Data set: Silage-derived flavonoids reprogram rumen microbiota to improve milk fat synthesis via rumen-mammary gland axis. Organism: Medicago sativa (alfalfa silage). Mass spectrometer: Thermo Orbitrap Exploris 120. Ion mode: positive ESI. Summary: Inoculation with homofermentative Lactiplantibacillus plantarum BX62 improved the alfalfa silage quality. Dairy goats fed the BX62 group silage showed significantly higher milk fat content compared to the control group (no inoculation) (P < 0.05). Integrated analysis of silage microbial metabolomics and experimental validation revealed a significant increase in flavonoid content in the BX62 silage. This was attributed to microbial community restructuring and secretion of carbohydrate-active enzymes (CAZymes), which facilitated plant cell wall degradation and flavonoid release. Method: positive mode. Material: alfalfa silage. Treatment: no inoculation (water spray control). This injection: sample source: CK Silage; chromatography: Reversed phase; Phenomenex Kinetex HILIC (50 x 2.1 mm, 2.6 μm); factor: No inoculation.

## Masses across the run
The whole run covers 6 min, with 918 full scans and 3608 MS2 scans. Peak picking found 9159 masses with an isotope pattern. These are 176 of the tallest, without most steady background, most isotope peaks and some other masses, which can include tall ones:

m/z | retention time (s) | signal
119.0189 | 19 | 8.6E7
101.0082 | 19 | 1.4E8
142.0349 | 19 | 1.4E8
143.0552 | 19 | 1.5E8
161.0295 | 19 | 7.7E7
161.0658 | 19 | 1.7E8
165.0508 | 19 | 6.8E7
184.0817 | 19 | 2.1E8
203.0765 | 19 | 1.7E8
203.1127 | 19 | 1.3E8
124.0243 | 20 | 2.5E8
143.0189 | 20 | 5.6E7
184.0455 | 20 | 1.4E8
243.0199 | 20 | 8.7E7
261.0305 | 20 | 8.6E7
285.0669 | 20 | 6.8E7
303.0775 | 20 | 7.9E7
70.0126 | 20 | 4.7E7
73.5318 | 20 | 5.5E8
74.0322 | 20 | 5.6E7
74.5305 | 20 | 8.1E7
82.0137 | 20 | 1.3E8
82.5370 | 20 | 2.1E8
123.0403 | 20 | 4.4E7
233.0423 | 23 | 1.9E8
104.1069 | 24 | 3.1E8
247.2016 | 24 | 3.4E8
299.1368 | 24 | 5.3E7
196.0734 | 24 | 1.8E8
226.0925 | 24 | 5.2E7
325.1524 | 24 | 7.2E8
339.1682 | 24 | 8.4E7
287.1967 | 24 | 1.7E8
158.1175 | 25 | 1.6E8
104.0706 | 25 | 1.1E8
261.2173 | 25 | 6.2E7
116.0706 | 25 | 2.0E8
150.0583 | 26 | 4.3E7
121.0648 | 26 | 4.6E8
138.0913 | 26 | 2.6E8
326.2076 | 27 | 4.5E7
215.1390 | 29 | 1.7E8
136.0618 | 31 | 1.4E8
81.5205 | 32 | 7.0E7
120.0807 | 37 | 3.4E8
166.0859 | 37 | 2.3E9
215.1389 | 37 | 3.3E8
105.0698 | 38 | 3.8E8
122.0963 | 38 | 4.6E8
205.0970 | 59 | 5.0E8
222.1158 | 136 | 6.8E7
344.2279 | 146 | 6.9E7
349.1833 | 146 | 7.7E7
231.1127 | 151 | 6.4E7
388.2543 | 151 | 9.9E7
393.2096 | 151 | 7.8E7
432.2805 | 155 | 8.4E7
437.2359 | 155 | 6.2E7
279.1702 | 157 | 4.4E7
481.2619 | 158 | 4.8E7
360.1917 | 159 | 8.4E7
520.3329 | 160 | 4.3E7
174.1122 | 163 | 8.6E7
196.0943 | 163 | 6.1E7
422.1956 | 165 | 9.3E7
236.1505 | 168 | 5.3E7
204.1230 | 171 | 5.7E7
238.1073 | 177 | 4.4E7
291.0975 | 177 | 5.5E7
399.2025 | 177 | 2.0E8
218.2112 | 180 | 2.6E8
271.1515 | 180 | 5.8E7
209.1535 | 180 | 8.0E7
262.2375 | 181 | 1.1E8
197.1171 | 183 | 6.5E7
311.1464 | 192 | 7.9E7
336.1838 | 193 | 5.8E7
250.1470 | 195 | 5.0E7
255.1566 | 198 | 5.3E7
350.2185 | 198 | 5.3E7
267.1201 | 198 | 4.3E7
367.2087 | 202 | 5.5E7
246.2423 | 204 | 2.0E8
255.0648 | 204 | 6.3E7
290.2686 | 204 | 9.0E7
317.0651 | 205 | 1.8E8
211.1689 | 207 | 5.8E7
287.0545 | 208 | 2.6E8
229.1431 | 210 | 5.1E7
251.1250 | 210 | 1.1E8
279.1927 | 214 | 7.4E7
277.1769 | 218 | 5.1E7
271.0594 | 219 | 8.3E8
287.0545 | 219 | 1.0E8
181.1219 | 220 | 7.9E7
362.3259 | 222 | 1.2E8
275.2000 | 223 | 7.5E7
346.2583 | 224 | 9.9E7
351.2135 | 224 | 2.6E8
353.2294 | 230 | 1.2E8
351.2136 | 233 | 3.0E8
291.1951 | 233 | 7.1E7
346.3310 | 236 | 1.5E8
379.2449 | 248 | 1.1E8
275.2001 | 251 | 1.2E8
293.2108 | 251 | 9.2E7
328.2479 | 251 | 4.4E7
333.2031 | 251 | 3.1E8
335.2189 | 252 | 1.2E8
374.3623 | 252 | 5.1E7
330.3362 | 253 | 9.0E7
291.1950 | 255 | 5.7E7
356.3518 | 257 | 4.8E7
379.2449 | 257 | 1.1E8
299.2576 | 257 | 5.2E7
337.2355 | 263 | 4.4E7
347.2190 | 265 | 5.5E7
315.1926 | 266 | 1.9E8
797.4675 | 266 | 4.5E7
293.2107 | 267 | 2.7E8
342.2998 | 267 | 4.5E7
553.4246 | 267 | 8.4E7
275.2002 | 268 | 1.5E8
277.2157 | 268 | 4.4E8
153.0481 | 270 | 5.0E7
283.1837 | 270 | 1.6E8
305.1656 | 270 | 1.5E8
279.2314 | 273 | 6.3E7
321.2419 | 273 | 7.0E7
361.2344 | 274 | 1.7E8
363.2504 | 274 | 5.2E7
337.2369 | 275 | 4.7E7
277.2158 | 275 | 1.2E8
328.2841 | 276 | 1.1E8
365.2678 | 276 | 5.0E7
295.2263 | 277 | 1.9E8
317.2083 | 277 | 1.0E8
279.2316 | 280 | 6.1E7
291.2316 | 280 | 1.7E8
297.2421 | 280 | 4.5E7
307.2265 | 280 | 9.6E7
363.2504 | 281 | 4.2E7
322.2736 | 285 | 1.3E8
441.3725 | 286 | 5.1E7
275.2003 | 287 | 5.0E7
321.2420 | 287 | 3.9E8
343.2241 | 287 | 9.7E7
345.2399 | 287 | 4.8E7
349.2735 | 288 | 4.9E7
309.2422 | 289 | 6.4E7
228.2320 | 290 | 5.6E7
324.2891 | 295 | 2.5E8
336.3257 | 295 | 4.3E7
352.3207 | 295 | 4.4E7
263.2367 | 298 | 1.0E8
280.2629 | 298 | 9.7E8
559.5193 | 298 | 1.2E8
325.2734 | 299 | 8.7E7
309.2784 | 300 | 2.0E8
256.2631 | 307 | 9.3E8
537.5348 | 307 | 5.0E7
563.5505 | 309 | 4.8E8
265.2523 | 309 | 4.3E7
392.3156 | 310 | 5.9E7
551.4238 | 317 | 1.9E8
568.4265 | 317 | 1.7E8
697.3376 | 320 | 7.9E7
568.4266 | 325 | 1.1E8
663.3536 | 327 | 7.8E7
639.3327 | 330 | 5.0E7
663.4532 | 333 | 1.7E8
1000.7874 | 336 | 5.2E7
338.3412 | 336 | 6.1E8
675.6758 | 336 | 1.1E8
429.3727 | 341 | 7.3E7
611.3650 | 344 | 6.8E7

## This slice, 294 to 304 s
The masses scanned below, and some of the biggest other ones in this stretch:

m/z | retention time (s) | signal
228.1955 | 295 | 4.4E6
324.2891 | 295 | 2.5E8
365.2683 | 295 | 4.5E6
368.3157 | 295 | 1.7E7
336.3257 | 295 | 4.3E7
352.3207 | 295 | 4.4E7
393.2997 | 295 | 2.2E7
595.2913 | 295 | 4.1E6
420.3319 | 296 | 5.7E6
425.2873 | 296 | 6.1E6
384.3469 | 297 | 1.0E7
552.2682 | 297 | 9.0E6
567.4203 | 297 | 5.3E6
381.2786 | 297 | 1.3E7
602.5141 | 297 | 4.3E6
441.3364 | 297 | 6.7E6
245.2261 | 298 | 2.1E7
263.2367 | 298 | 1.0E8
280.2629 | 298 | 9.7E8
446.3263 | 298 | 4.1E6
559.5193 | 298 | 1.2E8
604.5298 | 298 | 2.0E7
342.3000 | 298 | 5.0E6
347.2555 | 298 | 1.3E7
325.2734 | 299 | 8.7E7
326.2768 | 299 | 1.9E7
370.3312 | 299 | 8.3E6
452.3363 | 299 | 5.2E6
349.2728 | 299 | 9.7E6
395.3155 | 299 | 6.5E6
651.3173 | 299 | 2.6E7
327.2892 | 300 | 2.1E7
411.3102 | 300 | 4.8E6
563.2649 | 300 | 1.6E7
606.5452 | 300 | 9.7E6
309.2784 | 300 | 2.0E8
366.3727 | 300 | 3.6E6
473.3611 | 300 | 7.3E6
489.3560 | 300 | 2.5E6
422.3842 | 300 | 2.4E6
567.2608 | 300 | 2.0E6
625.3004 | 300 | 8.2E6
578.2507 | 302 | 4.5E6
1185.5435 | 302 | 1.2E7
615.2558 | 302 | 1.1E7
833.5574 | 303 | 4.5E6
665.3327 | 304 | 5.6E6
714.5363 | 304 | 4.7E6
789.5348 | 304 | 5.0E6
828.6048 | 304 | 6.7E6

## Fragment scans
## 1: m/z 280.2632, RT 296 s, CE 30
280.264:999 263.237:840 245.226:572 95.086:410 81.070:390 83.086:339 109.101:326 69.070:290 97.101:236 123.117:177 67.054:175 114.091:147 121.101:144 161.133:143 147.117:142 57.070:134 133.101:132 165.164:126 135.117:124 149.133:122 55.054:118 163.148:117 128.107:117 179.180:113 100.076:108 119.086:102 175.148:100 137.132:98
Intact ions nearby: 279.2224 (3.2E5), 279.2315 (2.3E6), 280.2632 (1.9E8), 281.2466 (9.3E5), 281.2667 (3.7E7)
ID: Composition C18H34NO+; not identified further. (p = 1.00).
Peaks:
- m/z 55.054 C4H7+
- m/z 57.070 C4H9+
- m/z 67.054 C5H7+
- m/z 69.070 C5H9+
- m/z 81.070 C6H9+ (loss of C12H25NO)
- m/z 83.086 C6H11+ (loss of C12H23NO)
- m/z 95.086 C7H11+ (loss of C11H23NO)
- m/z 97.101 C7H13+ (loss of C11H21NO)
- m/z 100.076 C5H10NO+ (loss of C13H24)
- m/z 109.101 C8H13+ (loss of C10H21NO)
- m/z 114.091 C6H12NO+ (loss of C12H22)
- m/z 119.086 C9H11+
- m/z 121.101 C9H13+ (loss of C9H21NO)
- m/z 123.117 C9H15+ (loss of C9H19NO)
- m/z 128.107 C7H14NO+ (loss of C11H20)
- m/z 133.101 C10H13+
- m/z 135.117 C10H15+ (loss of C8H19NO)
- m/z 137.132 C10H17+ (loss of C8H17NO)
- m/z 147.117 C11H15+
- m/z 149.133 C11H17+ (loss of C7H17NO)
- m/z 163.148 C12H19+ (loss of C6H15NO)
- m/z 165.164 C12H21+ (loss of C6H13NO)
- m/z 179.180 C13H23+ (loss of C5H11NO)
- m/z 245.226 C18H29+ (loss of H2O + NH3)
- m/z 263.237 C18H31O+ (loss of NH3)
- m/z 280.264 precursor

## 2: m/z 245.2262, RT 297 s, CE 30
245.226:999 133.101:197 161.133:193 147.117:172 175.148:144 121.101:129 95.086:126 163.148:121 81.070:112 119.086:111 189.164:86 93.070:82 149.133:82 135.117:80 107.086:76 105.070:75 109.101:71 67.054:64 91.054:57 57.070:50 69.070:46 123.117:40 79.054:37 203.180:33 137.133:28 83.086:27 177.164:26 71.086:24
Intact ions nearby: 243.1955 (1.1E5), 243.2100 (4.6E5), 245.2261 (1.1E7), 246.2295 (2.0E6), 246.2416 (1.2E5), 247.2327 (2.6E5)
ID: Appears at about the same time as scan 1, which has this ion among its fragments, so it may be a piece formed before the scan. Without that clue: Composition C18H29+; not identified further. May be an in-source fragment. (p = 1.00).
Peaks:
- m/z 57.070 C4H9+ (loss of C14H20)
- m/z 67.054 C5H7+ (loss of C13H22)
- m/z 69.070 C5H9+ (loss of C13H20)
- m/z 71.086 C5H11+ (loss of C13H18)
- m/z 79.054 C6H7+ (loss of C12H22)
- m/z 81.070 C6H9+ (loss of C12H20)
- m/z 83.086 C6H11+ (loss of C12H18)
- m/z 91.054 C7H7+ (loss of C11H22)
- m/z 93.070 C7H9+ (loss of C11H20)
- m/z 95.086 C7H11+ (loss of C11H18)
- m/z 105.070 C8H9+ (loss of C10H20)
- m/z 107.086 C8H11+ (loss of C10H18)
- m/z 109.101 C8H13+ (loss of C10H16)
- m/z 119.086 C9H11+ (loss of C9H18)
- m/z 121.101 C9H13+ (loss of C9H16)
- m/z 123.117 C9H15+ (loss of C9H14)
- m/z 133.101 C10H13+ (loss of C8H16)
- m/z 135.117 C10H15+ (loss of C8H14)
- m/z 137.133 C10H17+ (loss of C8H12)
- m/z 147.117 C11H15+ (loss of C7H14)
- m/z 149.133 C11H17+ (loss of C7H12)
- m/z 161.133 C12H17+ (loss of C6H12)
- m/z 163.148 C12H19+ (loss of C6H10)
- m/z 175.148 C13H19+ (loss of C5H10)
- m/z 177.164 C13H21+ (loss of C5H8)
- m/z 189.164 C14H21+ (loss of C4H8)
- m/z 203.180 C15H23+ (loss of C3H6)
- m/z 245.226 precursor

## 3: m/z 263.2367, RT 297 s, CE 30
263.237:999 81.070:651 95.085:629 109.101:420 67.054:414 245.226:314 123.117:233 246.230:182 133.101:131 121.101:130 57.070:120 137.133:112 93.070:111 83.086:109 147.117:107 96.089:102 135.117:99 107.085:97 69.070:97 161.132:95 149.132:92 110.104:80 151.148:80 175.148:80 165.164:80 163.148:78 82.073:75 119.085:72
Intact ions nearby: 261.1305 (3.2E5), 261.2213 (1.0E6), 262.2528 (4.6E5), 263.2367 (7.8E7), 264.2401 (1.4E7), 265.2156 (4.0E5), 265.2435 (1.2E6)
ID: Elutes with scan 1, which has this ion among its fragments, so it may be a piece broken off in the ion source. From this scan alone: Composition C18H31O+; not identified further. (p = 1.00). Likely class: Fatty Acyls.
Peaks:
- m/z 57.070 C4H9+
- m/z 67.054 C5H7+ (loss of C13H24O)
- m/z 69.070 C5H9+ (loss of C13H22O)
- m/z 81.070 C6H9+ (loss of C12H22O)
- m/z 83.086 C6H11+ (loss of C12H20O)
- m/z 93.070 C7H9+ (loss of C11H22O)
- m/z 95.085 C7H11+ (loss of C11H20O)
- m/z 107.085 C8H11+ (loss of C10H20O)
- m/z 109.101 C8H13+ (loss of C10H18O)
- m/z 119.085 C9H11+ (loss of C9H20O)
- m/z 121.101 C9H13+ (loss of C9H18O)
- m/z 123.117 C9H15+ (loss of C9H16O)
- m/z 133.101 C10H13+ (loss of C8H18O)
- m/z 135.117 C10H15+ (loss of C8H16O)
- m/z 137.133 C10H17+ (loss of C8H14O)
- m/z 147.117 C11H15+ (loss of C7H16O)
- m/z 149.132 C11H17+ (loss of C7H14O)
- m/z 151.148 C11H19+ (loss of C7H12O)
- m/z 161.132 C12H17+ (loss of C6H14O)
- m/z 163.148 C12H19+ (loss of C6H12O)
- m/z 165.164 C12H21+ (loss of C6H10O)
- m/z 175.148 C13H19+ (loss of C5H12O)
- m/z 245.226 C18H29+ (loss of H2O)
- m/z 263.237 precursor

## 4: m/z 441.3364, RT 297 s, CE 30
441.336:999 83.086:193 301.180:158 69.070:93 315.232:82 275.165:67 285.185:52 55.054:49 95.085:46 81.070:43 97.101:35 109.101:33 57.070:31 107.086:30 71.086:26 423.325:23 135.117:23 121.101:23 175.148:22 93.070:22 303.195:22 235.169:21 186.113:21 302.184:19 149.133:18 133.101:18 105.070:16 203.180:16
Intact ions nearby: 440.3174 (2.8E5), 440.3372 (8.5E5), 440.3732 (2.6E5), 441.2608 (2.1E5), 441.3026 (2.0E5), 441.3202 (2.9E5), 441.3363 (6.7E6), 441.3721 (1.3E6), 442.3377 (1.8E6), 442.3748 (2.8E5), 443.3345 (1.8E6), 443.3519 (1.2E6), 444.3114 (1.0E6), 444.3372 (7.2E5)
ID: Composition C29H45O3+; not identified further. (p = 0.93). Likely class: Steroids and steroid derivatives.
Peaks:
- m/z 55.054 C4H7+
- m/z 57.070 C4H9+
- m/z 69.070 C5H9+
- m/z 71.086 C5H11+
- m/z 81.070 C6H9+
- m/z 83.086 C6H11+
- m/z 93.070 C7H9+
- m/z 95.085 C7H11+
- m/z 97.101 C7H13+
- m/z 105.070 C8H9+
- m/z 107.086 C8H11+
- m/z 109.101 C8H13+
- m/z 121.101 C9H13+
- m/z 133.101 C10H13+
- m/z 135.117 C10H15+
- m/z 149.133 C11H17+
- m/z 175.148 C13H19+
- m/z 203.180 C15H23+
- m/z 235.169 C15H23O2+
- m/z 275.165 C17H23O3+ (loss of C12H22)
- m/z 285.185 C19H25O2+ (loss of C10H20O)
- m/z 301.180 C19H25O3+ (loss of C10H20)
- m/z 303.195 C19H27O3+ (loss of C10H18)
- m/z 315.232 C21H31O2+ (loss of C8H14O)
- m/z 423.325 C29H43O2+ (loss of H2O)
- m/z 441.336 precursor

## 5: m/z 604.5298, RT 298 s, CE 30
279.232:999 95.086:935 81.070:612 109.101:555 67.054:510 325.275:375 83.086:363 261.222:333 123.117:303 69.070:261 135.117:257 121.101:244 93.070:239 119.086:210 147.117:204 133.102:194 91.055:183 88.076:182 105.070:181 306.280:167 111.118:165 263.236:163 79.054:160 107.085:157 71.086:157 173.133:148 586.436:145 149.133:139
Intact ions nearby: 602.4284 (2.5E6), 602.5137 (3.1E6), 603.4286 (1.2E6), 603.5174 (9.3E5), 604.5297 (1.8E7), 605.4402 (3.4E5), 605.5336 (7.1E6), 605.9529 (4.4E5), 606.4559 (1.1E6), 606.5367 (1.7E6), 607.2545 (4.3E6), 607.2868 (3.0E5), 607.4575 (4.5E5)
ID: Composition C38H70NO4+; not identified further. (p = 0.96).
Peaks:
- m/z 67.054 C5H7+
- m/z 69.070 C5H9+
- m/z 71.086 C5H11+
- m/z 79.054 C6H7+
- m/z 81.070 C6H9+
- m/z 83.086 C6H11+
- m/z 91.055 C7H7+
- m/z 93.070 C7H9+
- m/z 95.086 C7H11+
- m/z 105.070 C8H9+
- m/z 107.085 C8H11+
- m/z 109.101 C8H13+
- m/z 119.086 C9H11+
- m/z 121.101 C9H13+
- m/z 123.117 C9H15+
- m/z 133.102 C10H13+
- m/z 135.117 C10H15+
- m/z 147.117 C11H15+
- m/z 149.133 C11H17+
- m/z 173.133 C13H17+
- m/z 261.222 C18H29O+
- m/z 279.232 C18H31O2+
- m/z 306.280 C20H36NO+
- m/z 325.275 C20H37O3+

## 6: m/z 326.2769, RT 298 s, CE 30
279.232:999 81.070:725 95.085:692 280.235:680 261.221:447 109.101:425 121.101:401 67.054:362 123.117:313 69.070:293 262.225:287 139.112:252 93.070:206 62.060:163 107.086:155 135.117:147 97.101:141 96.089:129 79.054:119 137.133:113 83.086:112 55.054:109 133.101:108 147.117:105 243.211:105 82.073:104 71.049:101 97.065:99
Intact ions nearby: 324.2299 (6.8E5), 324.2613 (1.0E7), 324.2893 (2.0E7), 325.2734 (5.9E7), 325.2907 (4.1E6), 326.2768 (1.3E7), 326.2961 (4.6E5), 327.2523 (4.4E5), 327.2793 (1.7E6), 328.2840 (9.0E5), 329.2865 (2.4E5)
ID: Composition C20H37O3+; not identified further. The selected precursor is its M+1 isotope peak. (p = 0.95)

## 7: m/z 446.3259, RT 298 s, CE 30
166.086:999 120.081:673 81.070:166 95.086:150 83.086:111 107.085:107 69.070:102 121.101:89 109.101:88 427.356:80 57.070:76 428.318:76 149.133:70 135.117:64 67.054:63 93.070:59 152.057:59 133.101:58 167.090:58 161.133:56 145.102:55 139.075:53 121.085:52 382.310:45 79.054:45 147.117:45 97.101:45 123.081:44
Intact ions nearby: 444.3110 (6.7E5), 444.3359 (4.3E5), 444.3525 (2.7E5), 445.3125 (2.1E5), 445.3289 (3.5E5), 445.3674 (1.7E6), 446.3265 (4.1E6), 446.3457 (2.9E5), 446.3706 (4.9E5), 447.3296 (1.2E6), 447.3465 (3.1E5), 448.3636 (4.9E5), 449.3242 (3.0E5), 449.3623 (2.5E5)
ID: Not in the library, but it fragments like FA 18:2 amide of phenylalanine offset by +18.0106 = +H2O. (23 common, 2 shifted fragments) Ion formula C27H44NO4+. The link is tentative.
Peaks:
- m/z 57.070 C4H9+
- m/z 67.054 C5H7+
- m/z 69.070 C5H9+
- m/z 81.070 C6H9+
- m/z 83.086 C6H11+
- m/z 93.070 C7H9+
- m/z 95.086 C7H11+
- m/z 97.101 C7H13+
- m/z 107.085 C8H11+
- m/z 109.101 C8H13+
- m/z 120.081 C8H10N+
- m/z 121.101 C9H13+
- m/z 123.081 C8H11O+
- m/z 133.101 C10H13+
- m/z 135.117 C10H15+
- m/z 145.102 C11H13+
- m/z 147.117 C11H15+
- m/z 166.086 C9H12NO2+
- m/z 382.310 C26H40NO+ (loss of CH2O2 + H2O)

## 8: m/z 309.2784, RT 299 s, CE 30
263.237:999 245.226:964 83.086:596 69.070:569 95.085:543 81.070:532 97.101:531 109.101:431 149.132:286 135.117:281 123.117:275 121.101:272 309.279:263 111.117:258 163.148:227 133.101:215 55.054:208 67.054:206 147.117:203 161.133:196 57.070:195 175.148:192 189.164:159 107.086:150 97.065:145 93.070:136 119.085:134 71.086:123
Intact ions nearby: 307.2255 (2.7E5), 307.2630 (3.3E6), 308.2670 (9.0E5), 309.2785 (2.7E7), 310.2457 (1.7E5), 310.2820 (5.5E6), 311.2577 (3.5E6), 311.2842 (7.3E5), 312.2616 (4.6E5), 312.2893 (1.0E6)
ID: Likely formula C20H36O2 ([M+H]+, ion C20H37O2+). (p = 0.70).
Peaks:
- m/z 55.054 C4H7+
- m/z 57.070 C4H9+
- m/z 67.054 C5H7+
- m/z 69.070 C5H9+
- m/z 71.086 C5H11+
- m/z 81.070 C6H9+
- m/z 83.086 C6H11+
- m/z 93.070 C7H9+
- m/z 95.085 C7H11+
- m/z 97.065 C6H9O+
- m/z 97.101 C7H13+
- m/z 107.086 C8H11+
- m/z 109.101 C8H13+
- m/z 111.117 C8H15+ (loss of C12H22O2)
- m/z 119.085 C9H11+
- m/z 121.101 C9H13+ (loss of C11H24O2)
- m/z 123.117 C9H15+ (loss of C11H22O2)
- m/z 133.101 C10H13+
- m/z 135.117 C10H15+ (loss of C10H22O2)
- m/z 147.117 C11H15+
- m/z 149.132 C11H17+ (loss of C9H20O2)
- m/z 161.133 C12H17+
- m/z 163.148 C12H19+ (loss of C8H18O2)
- m/z 245.226 C18H29+
- m/z 263.237 C18H31O+ (loss of C2H6O)
- m/z 309.279 precursor

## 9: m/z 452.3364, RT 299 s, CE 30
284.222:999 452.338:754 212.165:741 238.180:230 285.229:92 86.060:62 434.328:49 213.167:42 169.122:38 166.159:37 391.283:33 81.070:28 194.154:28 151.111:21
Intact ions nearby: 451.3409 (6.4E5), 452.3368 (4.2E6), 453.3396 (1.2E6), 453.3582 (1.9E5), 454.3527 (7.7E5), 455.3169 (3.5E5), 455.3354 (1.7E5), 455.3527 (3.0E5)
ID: Best ion formula, uncertain: C26H46NO5+. (p = 0.69).
Peaks:
- m/z 86.060 C4H8NO+
- m/z 212.165 C12H22NO2+
- m/z 238.180 C14H24NO2+
- m/z 284.222 C16H30NO3+ (loss of C10H16O2)
- m/z 434.328 C26H44NO4+ (loss of H2O)
- m/z 452.338 precursor

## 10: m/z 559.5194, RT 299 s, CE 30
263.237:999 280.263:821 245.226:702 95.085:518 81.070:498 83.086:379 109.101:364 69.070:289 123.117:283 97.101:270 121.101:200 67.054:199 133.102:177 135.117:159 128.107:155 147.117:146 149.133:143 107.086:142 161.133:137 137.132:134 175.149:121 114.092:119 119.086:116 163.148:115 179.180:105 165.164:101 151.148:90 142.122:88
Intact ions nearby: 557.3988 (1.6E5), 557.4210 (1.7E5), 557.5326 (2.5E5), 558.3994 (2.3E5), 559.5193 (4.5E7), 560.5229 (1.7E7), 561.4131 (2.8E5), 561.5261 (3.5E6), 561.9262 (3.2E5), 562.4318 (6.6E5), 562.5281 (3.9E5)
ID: Composition C36H67N2O2+; not identified further. (p = 0.97).
Peaks:
- m/z 67.054 C5H7+
- m/z 69.070 C5H9+
- m/z 81.070 C6H9+
- m/z 83.086 C6H11+
- m/z 95.085 C7H11+
- m/z 97.101 C7H13+
- m/z 107.086 C8H11+
- m/z 109.101 C8H13+
- m/z 114.092 C6H12NO+
- m/z 119.086 C9H11+
- m/z 121.101 C9H13+
- m/z 123.117 C9H15+
- m/z 128.107 C7H14NO+
- m/z 133.102 C10H13+
- m/z 135.117 C10H15+
- m/z 137.132 C10H17+
- m/z 142.122 C8H16NO+
- m/z 147.117 C11H15+
- m/z 149.133 C11H17+
- m/z 151.148 C11H19+
- m/z 161.133 C12H17+
- m/z 163.148 C12H19+
- m/z 165.164 C12H21+
- m/z 175.149 C13H19+
- m/z 179.180 C13H23+
- m/z 245.226 C18H29+
- m/z 263.237 C18H31O+
- m/z 280.263 C18H34NO+

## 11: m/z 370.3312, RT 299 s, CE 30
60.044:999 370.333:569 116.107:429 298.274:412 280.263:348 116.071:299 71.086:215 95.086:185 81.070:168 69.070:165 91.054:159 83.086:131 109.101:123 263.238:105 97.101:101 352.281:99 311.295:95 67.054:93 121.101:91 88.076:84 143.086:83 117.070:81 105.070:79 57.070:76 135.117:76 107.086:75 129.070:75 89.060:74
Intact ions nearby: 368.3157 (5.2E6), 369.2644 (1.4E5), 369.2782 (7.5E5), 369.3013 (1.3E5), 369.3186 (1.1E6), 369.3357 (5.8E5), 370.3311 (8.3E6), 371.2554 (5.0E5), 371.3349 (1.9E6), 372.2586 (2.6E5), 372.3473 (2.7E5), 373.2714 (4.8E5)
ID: Best ion formula, uncertain: C22H44NO3+. (p = 0.53).
Peaks:
- m/z 57.070 C4H9+
- m/z 60.044 C2H6NO+
- m/z 67.054 C5H7+
- m/z 69.070 C5H9+
- m/z 71.086 C5H11+
- m/z 81.070 C6H9+
- m/z 83.086 C6H11+
- m/z 88.076 C4H10NO+
- m/z 91.054 C7H7+
- m/z 95.086 C7H11+
- m/z 97.101 C7H13+
- m/z 105.070 C8H9+
- m/z 107.086 C8H11+
- m/z 109.101 C8H13+
- m/z 116.071 C5H10NO2+
- m/z 116.107 C6H14NO+
- m/z 117.070 C9H9+
- m/z 121.101 C9H13+
- m/z 129.070 C10H9+
- m/z 135.117 C10H15+
- m/z 143.086 C11H11+
- m/z 280.263 C18H34NO+ (loss of C4H10O2)
- m/z 298.274 C18H36NO2+ (loss of C4H8O)
- m/z 311.295 C20H39O2+ (loss of C2H5NO)
- m/z 370.333 precursor

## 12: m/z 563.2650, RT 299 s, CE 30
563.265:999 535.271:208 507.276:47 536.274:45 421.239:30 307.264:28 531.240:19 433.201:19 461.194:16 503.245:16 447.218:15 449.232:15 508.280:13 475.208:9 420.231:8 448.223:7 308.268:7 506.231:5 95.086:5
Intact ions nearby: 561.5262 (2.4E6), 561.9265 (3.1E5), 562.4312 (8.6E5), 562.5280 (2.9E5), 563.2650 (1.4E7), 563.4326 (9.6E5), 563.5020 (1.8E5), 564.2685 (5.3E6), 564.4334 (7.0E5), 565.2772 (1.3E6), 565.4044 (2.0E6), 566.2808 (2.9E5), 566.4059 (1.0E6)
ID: Best ion formula, uncertain: C34H35N4O4+. (p = 0.51).
Peaks:
- m/z 420.231 C30H30NO+ (loss of C4H5N3O3)
- m/z 433.201 C28H25N4O+ (loss of C6H10O3)
- m/z 447.218 C29H27N4O+ (loss of C5H8O3)
- m/z 449.232 C29H29N4O+ (loss of C5H6O3)
- m/z 503.245 C32H31N4O2+ (loss of C2H4O2)
- m/z 507.276 C32H35N4O2+ (loss of C2O2)
- m/z 531.240 C33H31N4O3+ (loss of CH4O)
- m/z 535.271 C33H35N4O3+ (loss of CO)
- m/z 563.265 precursor

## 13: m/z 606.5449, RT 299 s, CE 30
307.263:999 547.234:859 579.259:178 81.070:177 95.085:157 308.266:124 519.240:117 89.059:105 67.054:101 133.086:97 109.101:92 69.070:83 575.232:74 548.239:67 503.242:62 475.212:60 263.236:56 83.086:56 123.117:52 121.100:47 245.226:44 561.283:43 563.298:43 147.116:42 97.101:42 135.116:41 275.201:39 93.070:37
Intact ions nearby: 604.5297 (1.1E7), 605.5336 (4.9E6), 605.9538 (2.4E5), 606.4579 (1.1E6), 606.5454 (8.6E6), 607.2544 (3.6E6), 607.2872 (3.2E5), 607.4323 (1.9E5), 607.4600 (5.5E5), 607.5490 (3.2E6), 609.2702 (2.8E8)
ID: Likely formula C38H68O4 ([M+NH4]+, ion C38H72NO4+). (p = 0.99).
Candidates for C38H68O4 [M+NH4]+, with the chance of each:
- CCCCCC=CCC=CCCCCCCCC(=O)OCCOC(=O)CCCCCCCC=CCCCCCCCC (in silico), p=0.18
- CCCCC=CCC=CCCCCCCCC(=O)OC(C)COC(=O)CCCCCCCCCCC=CCCCCC, p=0.03
- something else, p=0.79
Peaks:
- m/z 67.054 C5H7+
- m/z 69.070 C5H9+
- m/z 81.070 C6H9+
- m/z 83.086 C6H11+
- m/z 95.085 C7H11+
- m/z 97.101 C7H13+
- m/z 109.101 C8H13+
- m/z 121.100 C9H13+
- m/z 123.117 C9H15+
- m/z 135.116 C10H15+
- m/z 147.116 C11H15+
- m/z 245.226 C18H29+
- m/z 263.236 C18H31O+
- m/z 307.263 C20H35O2+

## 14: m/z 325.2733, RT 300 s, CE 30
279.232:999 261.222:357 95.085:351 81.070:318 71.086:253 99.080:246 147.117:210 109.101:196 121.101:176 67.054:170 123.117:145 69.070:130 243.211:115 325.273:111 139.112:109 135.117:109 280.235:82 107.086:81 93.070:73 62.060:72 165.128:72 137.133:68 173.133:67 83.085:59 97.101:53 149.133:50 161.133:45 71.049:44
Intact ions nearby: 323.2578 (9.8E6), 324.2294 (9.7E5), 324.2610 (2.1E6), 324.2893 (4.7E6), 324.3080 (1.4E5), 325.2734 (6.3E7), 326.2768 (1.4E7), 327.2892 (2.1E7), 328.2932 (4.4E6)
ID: Composition C20H37O3+; not identified further. (p = 1.00). Likely class: Fatty Acyls.
Peaks:
- m/z 67.054 C5H7+
- m/z 69.070 C5H9+
- m/z 71.049 C4H7O+
- m/z 71.086 C5H11+
- m/z 81.070 C6H9+
- m/z 83.085 C6H11+
- m/z 93.070 C7H9+
- m/z 95.085 C7H11+
- m/z 97.101 C7H13+
- m/z 99.080 C6H11O+
- m/z 107.086 C8H11+
- m/z 109.101 C8H13+
- m/z 121.101 C9H13+
- m/z 123.117 C9H15+
- m/z 135.117 C10H15+ (loss of C10H22O3)
- m/z 137.133 C10H17+ (loss of C10H20O3)
- m/z 139.112 C9H15O+ (loss of C11H22O2)
- m/z 147.117 C11H15+
- m/z 149.133 C11H17+ (loss of C9H20O3)
- m/z 161.133 C12H17+
- m/z 165.128 C11H17O+ (loss of C9H20O2)
- m/z 173.133 C13H17+
- m/z 243.211 C18H27+
- m/z 261.222 C18H29O+
- m/z 279.232 C18H31O2+ (loss of C2H6O)
- m/z 325.273 precursor

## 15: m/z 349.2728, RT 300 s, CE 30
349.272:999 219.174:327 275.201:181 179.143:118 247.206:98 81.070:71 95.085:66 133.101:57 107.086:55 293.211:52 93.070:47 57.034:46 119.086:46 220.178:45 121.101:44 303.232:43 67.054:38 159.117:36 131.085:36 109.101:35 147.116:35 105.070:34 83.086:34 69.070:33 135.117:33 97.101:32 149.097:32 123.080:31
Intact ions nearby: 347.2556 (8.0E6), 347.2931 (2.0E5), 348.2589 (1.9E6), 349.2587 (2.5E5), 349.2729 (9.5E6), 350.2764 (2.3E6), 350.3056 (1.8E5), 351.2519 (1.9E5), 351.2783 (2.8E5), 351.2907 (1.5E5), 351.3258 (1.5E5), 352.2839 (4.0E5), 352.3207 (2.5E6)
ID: Best ion formula, uncertain: C22H37O3+. (p = 0.50).
Peaks:
- m/z 57.034 C3H5O+
- m/z 67.054 C5H7+
- m/z 69.070 C5H9+
- m/z 81.070 C6H9+
- m/z 83.086 C6H11+
- m/z 93.070 C7H9+
- m/z 95.085 C7H11+
- m/z 97.101 C7H13+
- m/z 105.070 C8H9+
- m/z 107.086 C8H11+
- m/z 109.101 C8H13+
- m/z 119.086 C9H11+
- m/z 121.101 C9H13+
- m/z 123.080 C8H11O+
- m/z 131.085 C10H11+
- m/z 133.101 C10H13+
- m/z 135.117 C10H15+
- m/z 147.116 C11H15+
- m/z 149.097 C10H13O+
- m/z 159.117 C12H15+ (loss of C10H22O3)
- m/z 179.143 C12H19O+ (loss of C10H18O2)
- m/z 219.174 C15H23O+ (loss of C7H14O2)
- m/z 247.206 C17H27O+ (loss of C5H10O2)
- m/z 275.201 C18H27O2+ (loss of C4H10O)
- m/z 293.211 C18H29O3+ (loss of C4H8)
- m/z 303.232 C20H31O2+ (loss of C2H6O)
- m/z 349.272 precursor

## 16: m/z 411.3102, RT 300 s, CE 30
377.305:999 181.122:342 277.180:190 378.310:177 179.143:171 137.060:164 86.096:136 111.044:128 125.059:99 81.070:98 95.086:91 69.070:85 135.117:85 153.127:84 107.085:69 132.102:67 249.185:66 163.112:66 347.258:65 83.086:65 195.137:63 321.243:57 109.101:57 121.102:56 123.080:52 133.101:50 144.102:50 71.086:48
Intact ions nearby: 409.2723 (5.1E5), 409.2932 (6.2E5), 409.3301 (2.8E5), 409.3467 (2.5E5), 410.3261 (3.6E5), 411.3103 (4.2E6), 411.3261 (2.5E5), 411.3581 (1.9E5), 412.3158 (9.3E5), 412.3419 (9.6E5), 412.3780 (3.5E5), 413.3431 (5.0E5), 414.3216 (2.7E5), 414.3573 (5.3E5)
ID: Small ions: 153.127 C10H17O+, 135.117 C10H15+, 133.101 C10H13+, 132.102 C6H14NO2+, 121.102 C9H13+, 111.044 C6H7O2+, 109.101 C8H13+, 107.085 C8H11+, 95.086 C7H11+, 86.096 C5H12N+, 83.086 C6H11+, 81.070 C6H9+, 69.070 C5H9+.

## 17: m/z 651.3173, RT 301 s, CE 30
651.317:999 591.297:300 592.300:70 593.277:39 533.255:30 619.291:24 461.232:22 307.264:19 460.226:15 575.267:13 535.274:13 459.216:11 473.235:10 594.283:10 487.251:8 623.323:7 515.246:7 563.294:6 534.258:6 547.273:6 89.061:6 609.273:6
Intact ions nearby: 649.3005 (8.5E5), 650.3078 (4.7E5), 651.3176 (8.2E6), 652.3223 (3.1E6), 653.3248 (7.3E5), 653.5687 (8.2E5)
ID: Likely formula C38H42N4O6 ([M+H]+, ion C38H43N4O6+). (p = 0.91). Likely class: Tetrapyrroles and derivatives.
Candidates for C38H42N4O6 [M+H]+, with the chance of each:
- C=CCOC(=O)CCC1C(C)C2=Cc3[nH]c(c(C=C)c3C)C=c3[nH]c(c(CC)c3=CO)C=c3[nH]c4c(c3C)C(=O)C(C(=O)OC)C=4C1N2, p=0.09
- C=CCOC(=O)CCC1C2=C3c4[nH]c(c(C)c4C4(O)OC34C(=O)OC)C=c3[nH]c(c(C)c3CC)=Cc3[nH]c(c(C)c3C=C)C=C(N2)C1C, p=0.04
- something else, p=0.87
Peaks:
- m/z 460.226 C32H30NO2+ (loss of C6H13N3O4)
- m/z 533.255 C33H33N4O3+ (loss of C5H10O3)
- m/z 575.267 C35H35N4O4+ (loss of C3H8O2)
- m/z 591.297 C36H39N4O4+ (loss of C2H4O2)
- m/z 593.277 C35H37N4O5+ (loss of C3H6O)
- m/z 619.291 C37H39N4O5+ (loss of CH4O)
- m/z 651.317 precursor

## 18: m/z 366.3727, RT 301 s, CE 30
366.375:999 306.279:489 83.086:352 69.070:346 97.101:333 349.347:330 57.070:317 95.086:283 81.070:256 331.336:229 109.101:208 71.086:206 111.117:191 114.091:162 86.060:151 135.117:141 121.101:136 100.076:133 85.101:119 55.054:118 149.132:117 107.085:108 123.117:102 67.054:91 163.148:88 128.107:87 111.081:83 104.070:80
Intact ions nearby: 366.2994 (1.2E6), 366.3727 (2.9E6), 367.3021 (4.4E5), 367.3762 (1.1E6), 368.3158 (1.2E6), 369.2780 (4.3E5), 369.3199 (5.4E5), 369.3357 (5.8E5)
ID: Composition C24H48NO+; not identified further. (p = 1.00). Likely class: Fatty Acyls.
Peaks:
- m/z 55.054 C4H7+
- m/z 57.070 C4H9+
- m/z 67.054 C5H7+
- m/z 69.070 C5H9+
- m/z 71.086 C5H11+
- m/z 81.070 C6H9+
- m/z 83.086 C6H11+
- m/z 85.101 C6H13+
- m/z 86.060 C4H8NO+
- m/z 95.086 C7H11+
- m/z 97.101 C7H13+
- m/z 100.076 C5H10NO+
- m/z 107.085 C8H11+
- m/z 109.101 C8H13+
- m/z 111.081 C7H11O+
- m/z 111.117 C8H15+
- m/z 114.091 C6H12NO+
- m/z 121.101 C9H13+
- m/z 123.117 C9H15+
- m/z 128.107 C7H14NO+
- m/z 135.117 C10H15+
- m/z 149.132 C11H17+
- m/z 163.148 C12H19+
- m/z 331.336 C24H43+ (loss of H2O + NH3)
- m/z 349.347 C24H45O+ (loss of NH3)
- m/z 366.375 precursor

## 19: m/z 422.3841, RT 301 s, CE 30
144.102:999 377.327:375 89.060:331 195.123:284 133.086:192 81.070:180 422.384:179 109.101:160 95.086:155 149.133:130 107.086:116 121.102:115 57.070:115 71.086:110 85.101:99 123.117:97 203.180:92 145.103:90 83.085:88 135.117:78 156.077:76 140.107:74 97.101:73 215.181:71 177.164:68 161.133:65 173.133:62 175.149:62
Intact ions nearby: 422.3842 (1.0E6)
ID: Best ion formula, uncertain: C23H52NO5+. This spectrum alone may not be enough to confirm it. (p = 0.71).
Peaks:
- m/z 57.070 C4H9+
- m/z 71.086 C5H11+
- m/z 81.070 C6H9+
- m/z 83.085 C6H11+
- m/z 85.101 C6H13+
- m/z 95.086 C7H11+
- m/z 97.101 C7H13+
- m/z 107.086 C8H11+
- m/z 109.101 C8H13+
- m/z 121.102 C9H13+
- m/z 123.117 C9H15+
- m/z 135.117 C10H15+
- m/z 149.133 C11H17+
- m/z 161.133 C12H17+
- m/z 173.133 C13H17+
- m/z 175.149 C13H19+
- m/z 177.164 C13H21+
- m/z 195.123 C8H19O5+
- m/z 203.180 C15H23+
- m/z 377.327 C21H45O5+ (loss of C2H7N)
- m/z 422.384 precursor

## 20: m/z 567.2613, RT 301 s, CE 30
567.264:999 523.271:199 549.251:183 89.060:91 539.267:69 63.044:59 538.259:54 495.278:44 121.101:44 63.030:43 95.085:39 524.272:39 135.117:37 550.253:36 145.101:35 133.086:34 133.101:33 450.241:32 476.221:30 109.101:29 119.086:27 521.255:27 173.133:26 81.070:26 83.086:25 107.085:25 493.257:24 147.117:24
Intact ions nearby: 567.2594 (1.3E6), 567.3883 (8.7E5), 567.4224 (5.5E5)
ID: Best ion formula, uncertain: C30H36FN4O6+. (p = 0.61) The spectrum may be mixed.
Peaks:
- m/z 63.044 C2H7O2+
- m/z 81.070 C6H9+
- m/z 83.086 C6H11+
- m/z 95.085 C7H11+
- m/z 107.085 C8H11+
- m/z 109.101 C8H13+
- m/z 121.101 C9H13+
- m/z 495.278 C28H36FN4O3+ (loss of C2O3)
- m/z 521.255 C29H34FN4O4+ (loss of CH2O2)
- m/z 523.271 C29H36FN4O4+ (loss of CO2)
- m/z 538.259 C29H35FN4O5+•
- m/z 539.267 C29H36FN4O5+ (loss of CO)
- m/z 549.251 C30H34FN4O5+ (loss of H2O)
- m/z 567.264 precursor

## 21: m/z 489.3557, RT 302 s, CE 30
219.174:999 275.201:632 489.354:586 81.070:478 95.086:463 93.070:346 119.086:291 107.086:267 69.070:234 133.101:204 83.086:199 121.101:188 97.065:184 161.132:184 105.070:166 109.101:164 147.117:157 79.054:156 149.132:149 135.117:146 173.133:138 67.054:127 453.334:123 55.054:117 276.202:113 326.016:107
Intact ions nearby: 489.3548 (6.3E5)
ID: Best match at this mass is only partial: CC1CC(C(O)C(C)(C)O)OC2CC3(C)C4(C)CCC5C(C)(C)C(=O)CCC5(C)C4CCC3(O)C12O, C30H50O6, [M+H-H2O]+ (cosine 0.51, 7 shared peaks). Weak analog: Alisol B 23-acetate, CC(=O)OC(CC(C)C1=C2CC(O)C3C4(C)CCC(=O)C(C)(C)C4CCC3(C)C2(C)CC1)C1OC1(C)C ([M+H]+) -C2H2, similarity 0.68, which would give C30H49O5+. Ranked ion formulas (unconfirmed): C30H49O5+ 0.49. Mass differences fit 2 H2O to 453.334. Small ions: 161.132 C12H17+, 147.117 C11H15+, 135.117 C10H15+, 133.101 C10H13+, 121.101 C9H13+, 119.086 C9H11+, 109.101 C8H13+, 107.086 C8H11+, 105.070 C8H9+, 97.065 C6H9O+, 95.086 C7H11+, 93.070 C7H9+, 83.086 C6H11+, 81.070 C6H9+, 79.054 C6H7+, 69.070 C5H9+, 67.054 C5H7+, 55.054 C4H7+.

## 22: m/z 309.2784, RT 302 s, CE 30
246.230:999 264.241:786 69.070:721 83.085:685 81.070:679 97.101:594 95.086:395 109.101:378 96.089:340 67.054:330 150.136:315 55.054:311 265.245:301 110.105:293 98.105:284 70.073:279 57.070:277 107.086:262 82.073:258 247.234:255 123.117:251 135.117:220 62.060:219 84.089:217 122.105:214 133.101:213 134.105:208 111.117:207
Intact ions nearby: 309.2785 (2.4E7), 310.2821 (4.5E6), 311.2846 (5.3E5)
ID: Composition C20H37O2+; not identified further. This scan alone may not settle the call.

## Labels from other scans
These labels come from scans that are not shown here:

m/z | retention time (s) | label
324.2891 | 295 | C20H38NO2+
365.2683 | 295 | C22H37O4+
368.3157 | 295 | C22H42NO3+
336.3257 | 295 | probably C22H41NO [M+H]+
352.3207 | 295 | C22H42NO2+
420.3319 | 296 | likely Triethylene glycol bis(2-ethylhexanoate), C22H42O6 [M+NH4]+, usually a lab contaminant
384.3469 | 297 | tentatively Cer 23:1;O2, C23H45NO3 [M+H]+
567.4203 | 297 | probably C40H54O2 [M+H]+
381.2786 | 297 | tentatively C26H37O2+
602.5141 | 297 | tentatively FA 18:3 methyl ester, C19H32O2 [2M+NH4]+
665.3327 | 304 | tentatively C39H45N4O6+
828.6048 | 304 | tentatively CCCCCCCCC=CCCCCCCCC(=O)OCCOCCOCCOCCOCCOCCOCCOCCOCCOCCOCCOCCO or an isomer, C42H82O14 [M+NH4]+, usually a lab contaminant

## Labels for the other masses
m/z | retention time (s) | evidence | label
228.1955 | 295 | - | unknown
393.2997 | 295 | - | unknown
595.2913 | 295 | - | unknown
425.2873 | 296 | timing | probably [M+Na]+ of the molecule that gives 420.3319 (likely Triethylene glycol bis(2-ethylhexanoate)), usually a lab contaminant
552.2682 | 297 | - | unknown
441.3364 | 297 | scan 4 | C29H45O3+
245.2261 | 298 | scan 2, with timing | C18H29+, probably an in-source fragment of the molecule that gives 280.2629 (C18H34NO+)
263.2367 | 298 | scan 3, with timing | C18H31O+, probably an in-source fragment of the molecule that gives 280.2629 (C18H34NO+)
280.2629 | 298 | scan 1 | C18H34NO+
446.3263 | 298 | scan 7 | C27H44NO4+
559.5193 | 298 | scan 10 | C36H67N2O2+
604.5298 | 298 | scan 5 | C38H70NO4+
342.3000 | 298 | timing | probably [M+NH4]+ of the molecule that gives 325.2734 (C20H36O3)
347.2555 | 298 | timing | probably [M+Na]+ of the molecule that gives 325.2734 (C20H36O3)
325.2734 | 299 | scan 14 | C20H37O3+, which with 347.2555 and 342.3000 fits [M+H]+ of C20H36O3
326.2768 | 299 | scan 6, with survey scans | probably an isotope peak of 325.2734
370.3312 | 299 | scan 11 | tentatively C22H44NO3+
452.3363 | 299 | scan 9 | tentatively C26H46NO5+
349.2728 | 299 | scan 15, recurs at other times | tentatively C22H37O3+ (perhaps background, or a peak's tail)
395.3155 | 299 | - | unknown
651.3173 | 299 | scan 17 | probably C38H42N4O6 [M+H]+
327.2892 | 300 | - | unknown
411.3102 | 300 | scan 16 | unknown
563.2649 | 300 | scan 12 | tentatively C34H35N4O4+
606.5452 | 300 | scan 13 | probably C38H68O4 [M+NH4]+
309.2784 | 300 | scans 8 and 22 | probably C20H36O2 [M+H]+
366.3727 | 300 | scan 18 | C24H48NO+
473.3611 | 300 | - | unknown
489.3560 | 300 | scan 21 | unknown
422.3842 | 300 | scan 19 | tentatively C23H52NO5+
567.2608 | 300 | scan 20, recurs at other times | tentatively C30H36FN4O6+ (the spectrum may be mixed) (perhaps background, or a peak's tail)
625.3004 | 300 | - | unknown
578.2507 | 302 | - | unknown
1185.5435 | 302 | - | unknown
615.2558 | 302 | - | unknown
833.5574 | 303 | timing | probably [M+Na]+ of the molecule that gives 828.6048 (C42H82O14), usually a lab contaminant
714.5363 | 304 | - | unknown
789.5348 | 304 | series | probably an ethoxylated polymer, one of a series with steps of C2H4O

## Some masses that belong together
- At 296 s, 2 masses probably come from one molecule, likely Triethylene glycol bis(2-ethylhexanoate) (C22H42O6), usually a lab contaminant: 420.3319 [M+NH4]+ and 425.2873 [M+Na]+.
- At 299 s, 3 masses probably come from one molecule, C20H36O3: 325.2734 [M+H]+, 347.2555 [M+Na]+ and 342.3000 [M+NH4]+.
- At 304 s, 2 masses probably come from one molecule, tentatively CCCCCCCCC=CCCCCCCCC(=O)OCCOCCOCCOCCOCCOCCOCCOCCOCCOCCOCCOCCO or an isomer (C42H82O14), usually a lab contaminant: 828.6048 [M+NH4]+ and 833.5574 [M+Na]+.